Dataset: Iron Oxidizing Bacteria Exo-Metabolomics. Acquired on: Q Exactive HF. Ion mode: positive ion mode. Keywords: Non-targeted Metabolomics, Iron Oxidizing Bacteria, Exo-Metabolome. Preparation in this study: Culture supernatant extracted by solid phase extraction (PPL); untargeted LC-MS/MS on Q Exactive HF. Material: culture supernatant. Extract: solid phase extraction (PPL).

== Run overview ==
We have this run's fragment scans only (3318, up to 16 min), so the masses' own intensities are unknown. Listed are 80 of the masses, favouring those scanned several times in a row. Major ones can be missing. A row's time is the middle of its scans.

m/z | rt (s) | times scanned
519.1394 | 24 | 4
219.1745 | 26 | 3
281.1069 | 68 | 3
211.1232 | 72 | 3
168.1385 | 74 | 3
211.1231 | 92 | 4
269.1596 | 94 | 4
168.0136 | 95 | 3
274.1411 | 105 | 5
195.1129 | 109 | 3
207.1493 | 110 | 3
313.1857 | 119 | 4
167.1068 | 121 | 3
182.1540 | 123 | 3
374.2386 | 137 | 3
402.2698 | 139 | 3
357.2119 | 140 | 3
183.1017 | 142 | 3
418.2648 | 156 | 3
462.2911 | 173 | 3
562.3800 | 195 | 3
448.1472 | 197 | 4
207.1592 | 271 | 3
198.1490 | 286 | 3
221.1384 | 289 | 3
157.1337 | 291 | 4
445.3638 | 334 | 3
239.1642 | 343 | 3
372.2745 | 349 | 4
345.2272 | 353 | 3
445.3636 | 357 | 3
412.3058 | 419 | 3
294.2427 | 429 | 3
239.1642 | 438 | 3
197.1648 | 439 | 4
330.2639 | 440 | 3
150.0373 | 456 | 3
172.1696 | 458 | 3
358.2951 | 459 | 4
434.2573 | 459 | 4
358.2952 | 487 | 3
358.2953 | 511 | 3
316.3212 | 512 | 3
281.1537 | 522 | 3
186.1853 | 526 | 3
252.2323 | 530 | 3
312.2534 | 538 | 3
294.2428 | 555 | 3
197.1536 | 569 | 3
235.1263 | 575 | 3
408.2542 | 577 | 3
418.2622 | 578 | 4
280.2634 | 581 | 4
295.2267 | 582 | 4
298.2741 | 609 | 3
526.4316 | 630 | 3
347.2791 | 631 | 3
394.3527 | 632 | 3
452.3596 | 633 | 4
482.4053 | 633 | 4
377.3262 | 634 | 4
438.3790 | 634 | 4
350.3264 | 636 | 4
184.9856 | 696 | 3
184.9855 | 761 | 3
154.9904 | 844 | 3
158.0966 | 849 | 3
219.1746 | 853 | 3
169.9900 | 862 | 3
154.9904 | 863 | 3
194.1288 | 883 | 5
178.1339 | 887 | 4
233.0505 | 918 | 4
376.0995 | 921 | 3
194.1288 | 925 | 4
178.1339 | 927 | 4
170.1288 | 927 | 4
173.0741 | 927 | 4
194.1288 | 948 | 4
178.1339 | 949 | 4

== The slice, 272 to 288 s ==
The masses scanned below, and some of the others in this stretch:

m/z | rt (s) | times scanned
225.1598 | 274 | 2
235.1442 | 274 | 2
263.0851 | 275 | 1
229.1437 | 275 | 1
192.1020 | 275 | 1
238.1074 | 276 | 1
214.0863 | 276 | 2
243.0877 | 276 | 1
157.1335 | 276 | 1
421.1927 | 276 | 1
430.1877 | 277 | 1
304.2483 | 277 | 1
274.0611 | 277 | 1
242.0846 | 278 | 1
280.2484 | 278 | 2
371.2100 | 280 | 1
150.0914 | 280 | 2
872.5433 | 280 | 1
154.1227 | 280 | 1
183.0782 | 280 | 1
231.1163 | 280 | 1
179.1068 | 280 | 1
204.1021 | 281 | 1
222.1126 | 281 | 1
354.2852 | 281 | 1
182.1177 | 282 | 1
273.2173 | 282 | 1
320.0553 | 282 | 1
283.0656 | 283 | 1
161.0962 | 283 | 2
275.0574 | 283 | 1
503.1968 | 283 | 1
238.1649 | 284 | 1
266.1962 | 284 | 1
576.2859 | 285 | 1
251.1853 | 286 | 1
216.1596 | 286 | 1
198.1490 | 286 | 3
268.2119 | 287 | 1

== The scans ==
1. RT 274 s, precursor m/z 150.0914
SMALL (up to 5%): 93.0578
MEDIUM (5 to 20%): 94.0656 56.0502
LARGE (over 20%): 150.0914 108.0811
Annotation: The ion is C9H12NO+. Confidence 1.00.
Assigned peaks: 56.0502: C3H6N+ (C6H6O lost) | 94.0656: C6H8N+ (C3H4O lost) | 108.0811: C7H10N+ (C2H2O lost) | 150.0914: precursor

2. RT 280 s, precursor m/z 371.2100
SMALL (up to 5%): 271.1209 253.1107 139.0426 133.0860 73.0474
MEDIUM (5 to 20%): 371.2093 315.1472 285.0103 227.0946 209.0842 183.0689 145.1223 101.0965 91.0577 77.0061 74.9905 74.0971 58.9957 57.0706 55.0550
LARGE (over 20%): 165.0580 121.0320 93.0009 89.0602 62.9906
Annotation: Ion C16H35O7S+, likely [M+H]+ of C16H34O7S; structure open. Confidence 0.89.
Assigned peaks: 55.0550: C4H7+ | 57.0706: C4H9+ | 58.9957: C2H3S+ | 62.9906: CH3OS+ | 74.9905: C2H3OS+ | 77.0061: C2H5OS+ | 89.0602: C4H9O2+ | 91.0577: C4H11S+ | 93.0009: C2H5O2S+ | 101.0965: C6H13O+ | 121.0320: C4H9O2S+ | 133.0860: C6H13O3+ | 145.1223: C8H17O2+ | 165.0580: C6H13O3S+ | 183.0689: C6H15O4S+ | 209.0842: C8H17O4S+ | 227.0946: C8H19O5S+ | 271.1209: C10H23O6S+ | 315.1472: C12H27O7S+ (C4H8 lost) | 371.2093: precursor
Structure candidates for C16H34O7S [M+H]+, most likely first: CCCCOCCOCCOCCOCCOCCS(=O)(=O)CC (in silico): 19% | something else: 81%

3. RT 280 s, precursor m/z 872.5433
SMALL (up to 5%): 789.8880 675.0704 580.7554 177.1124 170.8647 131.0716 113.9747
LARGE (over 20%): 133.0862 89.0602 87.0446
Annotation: [M+NH4]+ of C38H78O20, probably OCCOCCOCCOCCOCCOCCOCCOCCOCCOCCOCCOCCOCCOCCOCCOCCOCCOCCOCCO. Confidence 0.73. Likely class: Organooxygen compounds.
Assigned peaks: 87.0446: C4H7O2+ | 89.0602: C4H9O2+ (piece *CCOCCO) | 131.0716: C6H11O3+ | 133.0862: C6H13O3+ (piece *CCOCCOCCO) | 177.1124: C8H17O4+ (piece *CCOCCOCCOCCO)
Structure candidates for C38H78O20 [M+NH4]+, most likely first: OCCOCCOCCOCCOCCOCCOCCOCCOCCOCCOCCOCCOCCOCCOCCOCCOCCOCCOCCO: 73% | something else: 27%

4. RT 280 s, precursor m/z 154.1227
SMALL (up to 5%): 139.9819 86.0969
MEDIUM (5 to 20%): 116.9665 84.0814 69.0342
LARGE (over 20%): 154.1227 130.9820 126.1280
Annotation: Ion C9H16NO+, likely [M+H]+ of C9H15NO; structure open. Confidence 0.89.
Assigned peaks: 69.0342: C4H5O+ (C5H11N lost) | 84.0814: C5H10N+ (C4H6O lost) | 126.1280: C8H16N+ (CO lost) | 154.1227: precursor
Structure candidates for C9H15NO [M+H]+, most likely first: N-[1-(1-cyclopropylethyl)cyclopropyl]formamide, CC(C1CC1)C1(NC=O)CC1: 12% | 2-methyl-N-(3-methylbut-2-en-2-yl)prop-2-enamide, C=C(C)C(=O)NC(C)=C(C)C: 3% | something else: 85%

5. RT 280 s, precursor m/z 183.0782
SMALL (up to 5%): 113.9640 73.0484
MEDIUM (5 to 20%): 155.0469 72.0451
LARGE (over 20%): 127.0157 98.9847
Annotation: [M+H]+ of C6H15O4P: Triethyl phosphate, CCOP(=O)(OCC)OCC. Confidence 0.91. Likely class: Organic phosphoric acids and derivatives. This scan alone may not settle the call.
Assigned peaks: 98.9847: H4O4P+ (C6H12 lost) | 127.0157: C2H8O4P+ (C4H8 lost) | 155.0469: C4H12O4P+ (C2H4 lost)
Structure candidates for C6H15O4P [M+H]+, most likely first: Triethyl phosphate, CCOP(=O)(OCC)OCC: 91% | something else: 9%

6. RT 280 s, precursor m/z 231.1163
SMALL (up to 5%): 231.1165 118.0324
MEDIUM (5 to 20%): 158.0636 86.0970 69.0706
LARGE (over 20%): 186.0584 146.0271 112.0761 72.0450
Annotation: Ion C10H19N2O2S+, likely [M+H]+ of C10H18N2O2S; structure open. Confidence 0.98.
Assigned peaks: 69.0706: C5H9+ | 72.0450: C3H6NO+ | 86.0970: C5H12N+ | 112.0761: C6H10NO+ | 146.0271: C5H8NO2S+ (C5H11N lost) | 158.0636: C7H12NOS+ (C3H7NO lost) | 186.0584: C8H12NO2S+ (C2H7N lost) | 231.1165: precursor
Structure candidates for C10H18N2O2S [M+H]+, most likely first: CN(C)C(=O)SCC(=O)N1CCCCC1 (in silico): 15% | something else: 85%

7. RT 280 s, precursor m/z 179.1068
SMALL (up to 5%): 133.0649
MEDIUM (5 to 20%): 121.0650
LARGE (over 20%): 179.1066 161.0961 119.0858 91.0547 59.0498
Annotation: Ion C11H15O2+, likely [M+H]+ of C11H14O2; structure open. Confidence 0.95. Likely class: Organooxygen compounds.
Assigned peaks: 59.0498: C3H7O+ | 91.0547: C7H7+ (C4H8O2 lost) | 119.0858: C9H11+ (C2H4O2 lost) | 121.0650: C8H9O+ (C3H6O lost) | 161.0961: C11H13O+ (H2O lost) | 179.1066: precursor
Structure candidates for C11H14O2 [M+H]+, most likely first: 1-[4-(2-hydroxypropan-2-yl)phenyl]ethanone, CC(=O)c1ccc(C(C)(C)O)cc1: 31% | 1-[3-(2-hydroxypropan-2-yl)phenyl]ethanone, CC(=O)c1cccc(C(C)(C)O)c1: 8% | something else: 61%

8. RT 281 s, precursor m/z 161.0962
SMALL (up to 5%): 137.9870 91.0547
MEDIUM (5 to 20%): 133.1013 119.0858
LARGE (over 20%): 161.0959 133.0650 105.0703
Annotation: The ion is C11H13O+. Confidence 1.00.
Assigned peaks: 91.0547: C7H7+ (C4H6O lost) | 105.0703: C8H9+ (C3H4O lost) | 119.0858: C9H11+ (C2H2O lost) | 133.0650: C9H9O+ (C2H4 lost) | 133.1013: C10H13+ (CO lost) | 161.0959: precursor

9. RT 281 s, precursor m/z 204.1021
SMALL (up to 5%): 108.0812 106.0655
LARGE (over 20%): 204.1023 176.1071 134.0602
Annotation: The ion is C12H14NO2+. Confidence 0.99. Likely class: Benzene and substituted derivatives.
Assigned peaks: 134.0602: C8H8NO+ (C4H6O lost) | 176.1071: C11H14NO+ (CO lost) | 204.1023: precursor

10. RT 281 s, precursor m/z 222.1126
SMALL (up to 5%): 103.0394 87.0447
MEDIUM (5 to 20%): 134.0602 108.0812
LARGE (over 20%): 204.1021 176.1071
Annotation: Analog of 3-[N-(4-methylphenyl)carbamoyl]propanoic acid (Cc1ccc(NC(=O)CCC(=O)O)cc1); mass difference +14.0157, +CH2. (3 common, 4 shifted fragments) Likely C12H15NO3, observed as [M+H]+. The link is tentative.
Assigned peaks: 87.0447: C4H7O2+ | 108.0812: C7H10N+ | 134.0602: C8H8NO+ (C4H8O2 lost) | 176.1071: C11H14NO+ (CH2O2 lost) | 204.1021: C12H14NO2+ (H2O lost)

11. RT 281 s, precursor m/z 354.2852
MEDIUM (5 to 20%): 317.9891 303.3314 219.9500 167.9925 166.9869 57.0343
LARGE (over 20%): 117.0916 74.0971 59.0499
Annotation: The ion is C17H40NO6+. Confidence 0.99. Likely class: Organooxygen compounds.
Assigned peaks: 57.0343: C3H5O+ | 59.0499: C3H7O+ | 117.0916: C6H13O2+

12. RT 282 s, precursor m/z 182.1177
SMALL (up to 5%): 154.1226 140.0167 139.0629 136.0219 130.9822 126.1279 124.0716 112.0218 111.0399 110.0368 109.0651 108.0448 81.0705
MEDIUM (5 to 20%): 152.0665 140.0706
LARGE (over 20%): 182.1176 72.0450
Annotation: The ion is C10H16NO2+. Confidence 0.98.
Assigned peaks: 72.0450: C3H6NO+ | 81.0705: C6H9+ | 109.0651: C7H9O+ (C3H7NO lost) | 126.1279: C8H16N+ (C2O2 lost) | 140.0706: C7H10NO2+ (C3H6 lost) | 154.1226: C9H16NO+ (CO lost) | 182.1176: precursor

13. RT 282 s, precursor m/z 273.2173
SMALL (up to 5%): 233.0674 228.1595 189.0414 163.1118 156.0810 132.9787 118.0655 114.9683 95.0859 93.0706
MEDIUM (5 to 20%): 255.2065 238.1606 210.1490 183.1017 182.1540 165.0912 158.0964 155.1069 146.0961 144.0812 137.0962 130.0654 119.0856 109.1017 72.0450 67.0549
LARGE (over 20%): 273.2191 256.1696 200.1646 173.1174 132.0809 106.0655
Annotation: Neutral losses: C3H9NO2 to 182.1540. Fragments with one fitting formula: 173.1174 C9H17O3+, 155.1069 C9H15O2+, 137.0962 C9H13O+, 109.1017 C8H13+, 72.0450 C3H6NO+, 67.0549 C5H7+.

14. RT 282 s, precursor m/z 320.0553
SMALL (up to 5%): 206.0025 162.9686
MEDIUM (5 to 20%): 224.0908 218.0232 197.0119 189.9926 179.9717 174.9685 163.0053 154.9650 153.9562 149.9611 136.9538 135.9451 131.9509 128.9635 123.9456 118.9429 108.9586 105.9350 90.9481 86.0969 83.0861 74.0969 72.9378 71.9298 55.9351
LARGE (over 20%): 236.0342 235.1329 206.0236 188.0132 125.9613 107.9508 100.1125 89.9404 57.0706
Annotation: Neutral losses: C5H8O4 to 188.0132. Fragments with one fitting formula: 100.1125 C6H14N+, 86.0969 C5H12N+, 83.0861 C6H11+, 74.0969 C4H12N+.

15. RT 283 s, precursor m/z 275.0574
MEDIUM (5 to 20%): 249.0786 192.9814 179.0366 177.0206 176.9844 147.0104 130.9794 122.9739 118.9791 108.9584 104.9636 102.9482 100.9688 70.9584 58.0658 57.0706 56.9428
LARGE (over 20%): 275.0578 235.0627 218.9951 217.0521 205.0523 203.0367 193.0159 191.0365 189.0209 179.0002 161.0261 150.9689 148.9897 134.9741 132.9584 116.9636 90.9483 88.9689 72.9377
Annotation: Likely iron adduct ion: FeC10H19O5+. Confidence 0.92.

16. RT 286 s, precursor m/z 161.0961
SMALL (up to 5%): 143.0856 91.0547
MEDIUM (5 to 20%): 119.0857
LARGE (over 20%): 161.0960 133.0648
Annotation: The ion is C11H13O+. Confidence 1.00.
Assigned peaks: 119.0857: C9H11+ (C2H2O lost) | 133.0648: C9H9O+ (C2H4 lost) | 161.0960: precursor

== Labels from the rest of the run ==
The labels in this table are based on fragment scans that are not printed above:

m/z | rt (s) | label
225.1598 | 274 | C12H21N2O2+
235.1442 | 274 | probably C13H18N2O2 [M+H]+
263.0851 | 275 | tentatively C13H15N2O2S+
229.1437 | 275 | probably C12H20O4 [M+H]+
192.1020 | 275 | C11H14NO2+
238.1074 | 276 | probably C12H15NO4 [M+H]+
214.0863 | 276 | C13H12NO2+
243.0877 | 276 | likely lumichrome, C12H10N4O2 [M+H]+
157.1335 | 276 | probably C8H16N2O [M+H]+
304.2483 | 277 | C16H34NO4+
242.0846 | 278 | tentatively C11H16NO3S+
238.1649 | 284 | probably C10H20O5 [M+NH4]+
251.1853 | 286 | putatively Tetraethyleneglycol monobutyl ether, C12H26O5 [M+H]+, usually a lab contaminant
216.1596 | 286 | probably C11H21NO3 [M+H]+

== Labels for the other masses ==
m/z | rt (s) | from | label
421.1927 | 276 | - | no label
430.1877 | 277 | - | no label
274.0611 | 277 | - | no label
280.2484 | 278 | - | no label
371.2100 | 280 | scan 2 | probably C16H34O7S [M+H]+
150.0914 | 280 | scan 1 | C9H12NO+
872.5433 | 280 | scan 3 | likely OCCOCCOCCOCCOCCOCCOCCOCCOCCOCCOCCOCCOCCOCCOCCOCCOCCOCCOCCO, C38H78O20 [M+NH4]+, usually a lab contaminant
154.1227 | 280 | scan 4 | probably C9H15NO [M+H]+
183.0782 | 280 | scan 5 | likely Triethyl phosphate, C6H15O4P [M+H]+, usually a lab contaminant
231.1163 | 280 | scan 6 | probably C10H18N2O2S [M+H]+
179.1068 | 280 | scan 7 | probably C11H14O2 [M+H]+
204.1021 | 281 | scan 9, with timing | probably [M+H-H2O]+ of the molecule that gives 222.1126 (C12H15NO3)
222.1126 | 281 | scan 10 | probably C12H15NO3 [M+H]+
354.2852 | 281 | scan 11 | C17H40NO6+
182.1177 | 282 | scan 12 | C10H16NO2+
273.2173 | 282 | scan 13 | no label
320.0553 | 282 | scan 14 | no label
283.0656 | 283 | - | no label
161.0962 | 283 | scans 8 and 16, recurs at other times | C11H13O+ (perhaps background, or a peak's tail)
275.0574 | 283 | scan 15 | probably an iron adduct ion
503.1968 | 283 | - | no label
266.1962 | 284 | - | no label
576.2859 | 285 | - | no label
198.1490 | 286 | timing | probably [M+H-H2O]+ of the molecule that gives 216.1596 (C11H21NO3)
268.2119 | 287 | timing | probably [M+NH4]+ of the molecule that gives 251.1853 (putatively Tetraethyleneglycol monobutyl ether), usually a lab contaminant

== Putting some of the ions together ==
- At 281 s, 2 masses probably come from one molecule, C12H15NO3: 222.1126 [M+H]+ and 204.1021 [M+H-H2O]+.
- At 286 s, 2 masses probably come from one molecule, putatively Tetraethyleneglycol monobutyl ether (C12H26O5), usually a lab contaminant: 251.1853 [M+H]+ and 268.2119 [M+NH4]+.
- At 286 s, 2 masses probably come from one molecule, C11H21NO3: 216.1596 [M+H]+ and 198.1490 [M+H-H2O]+.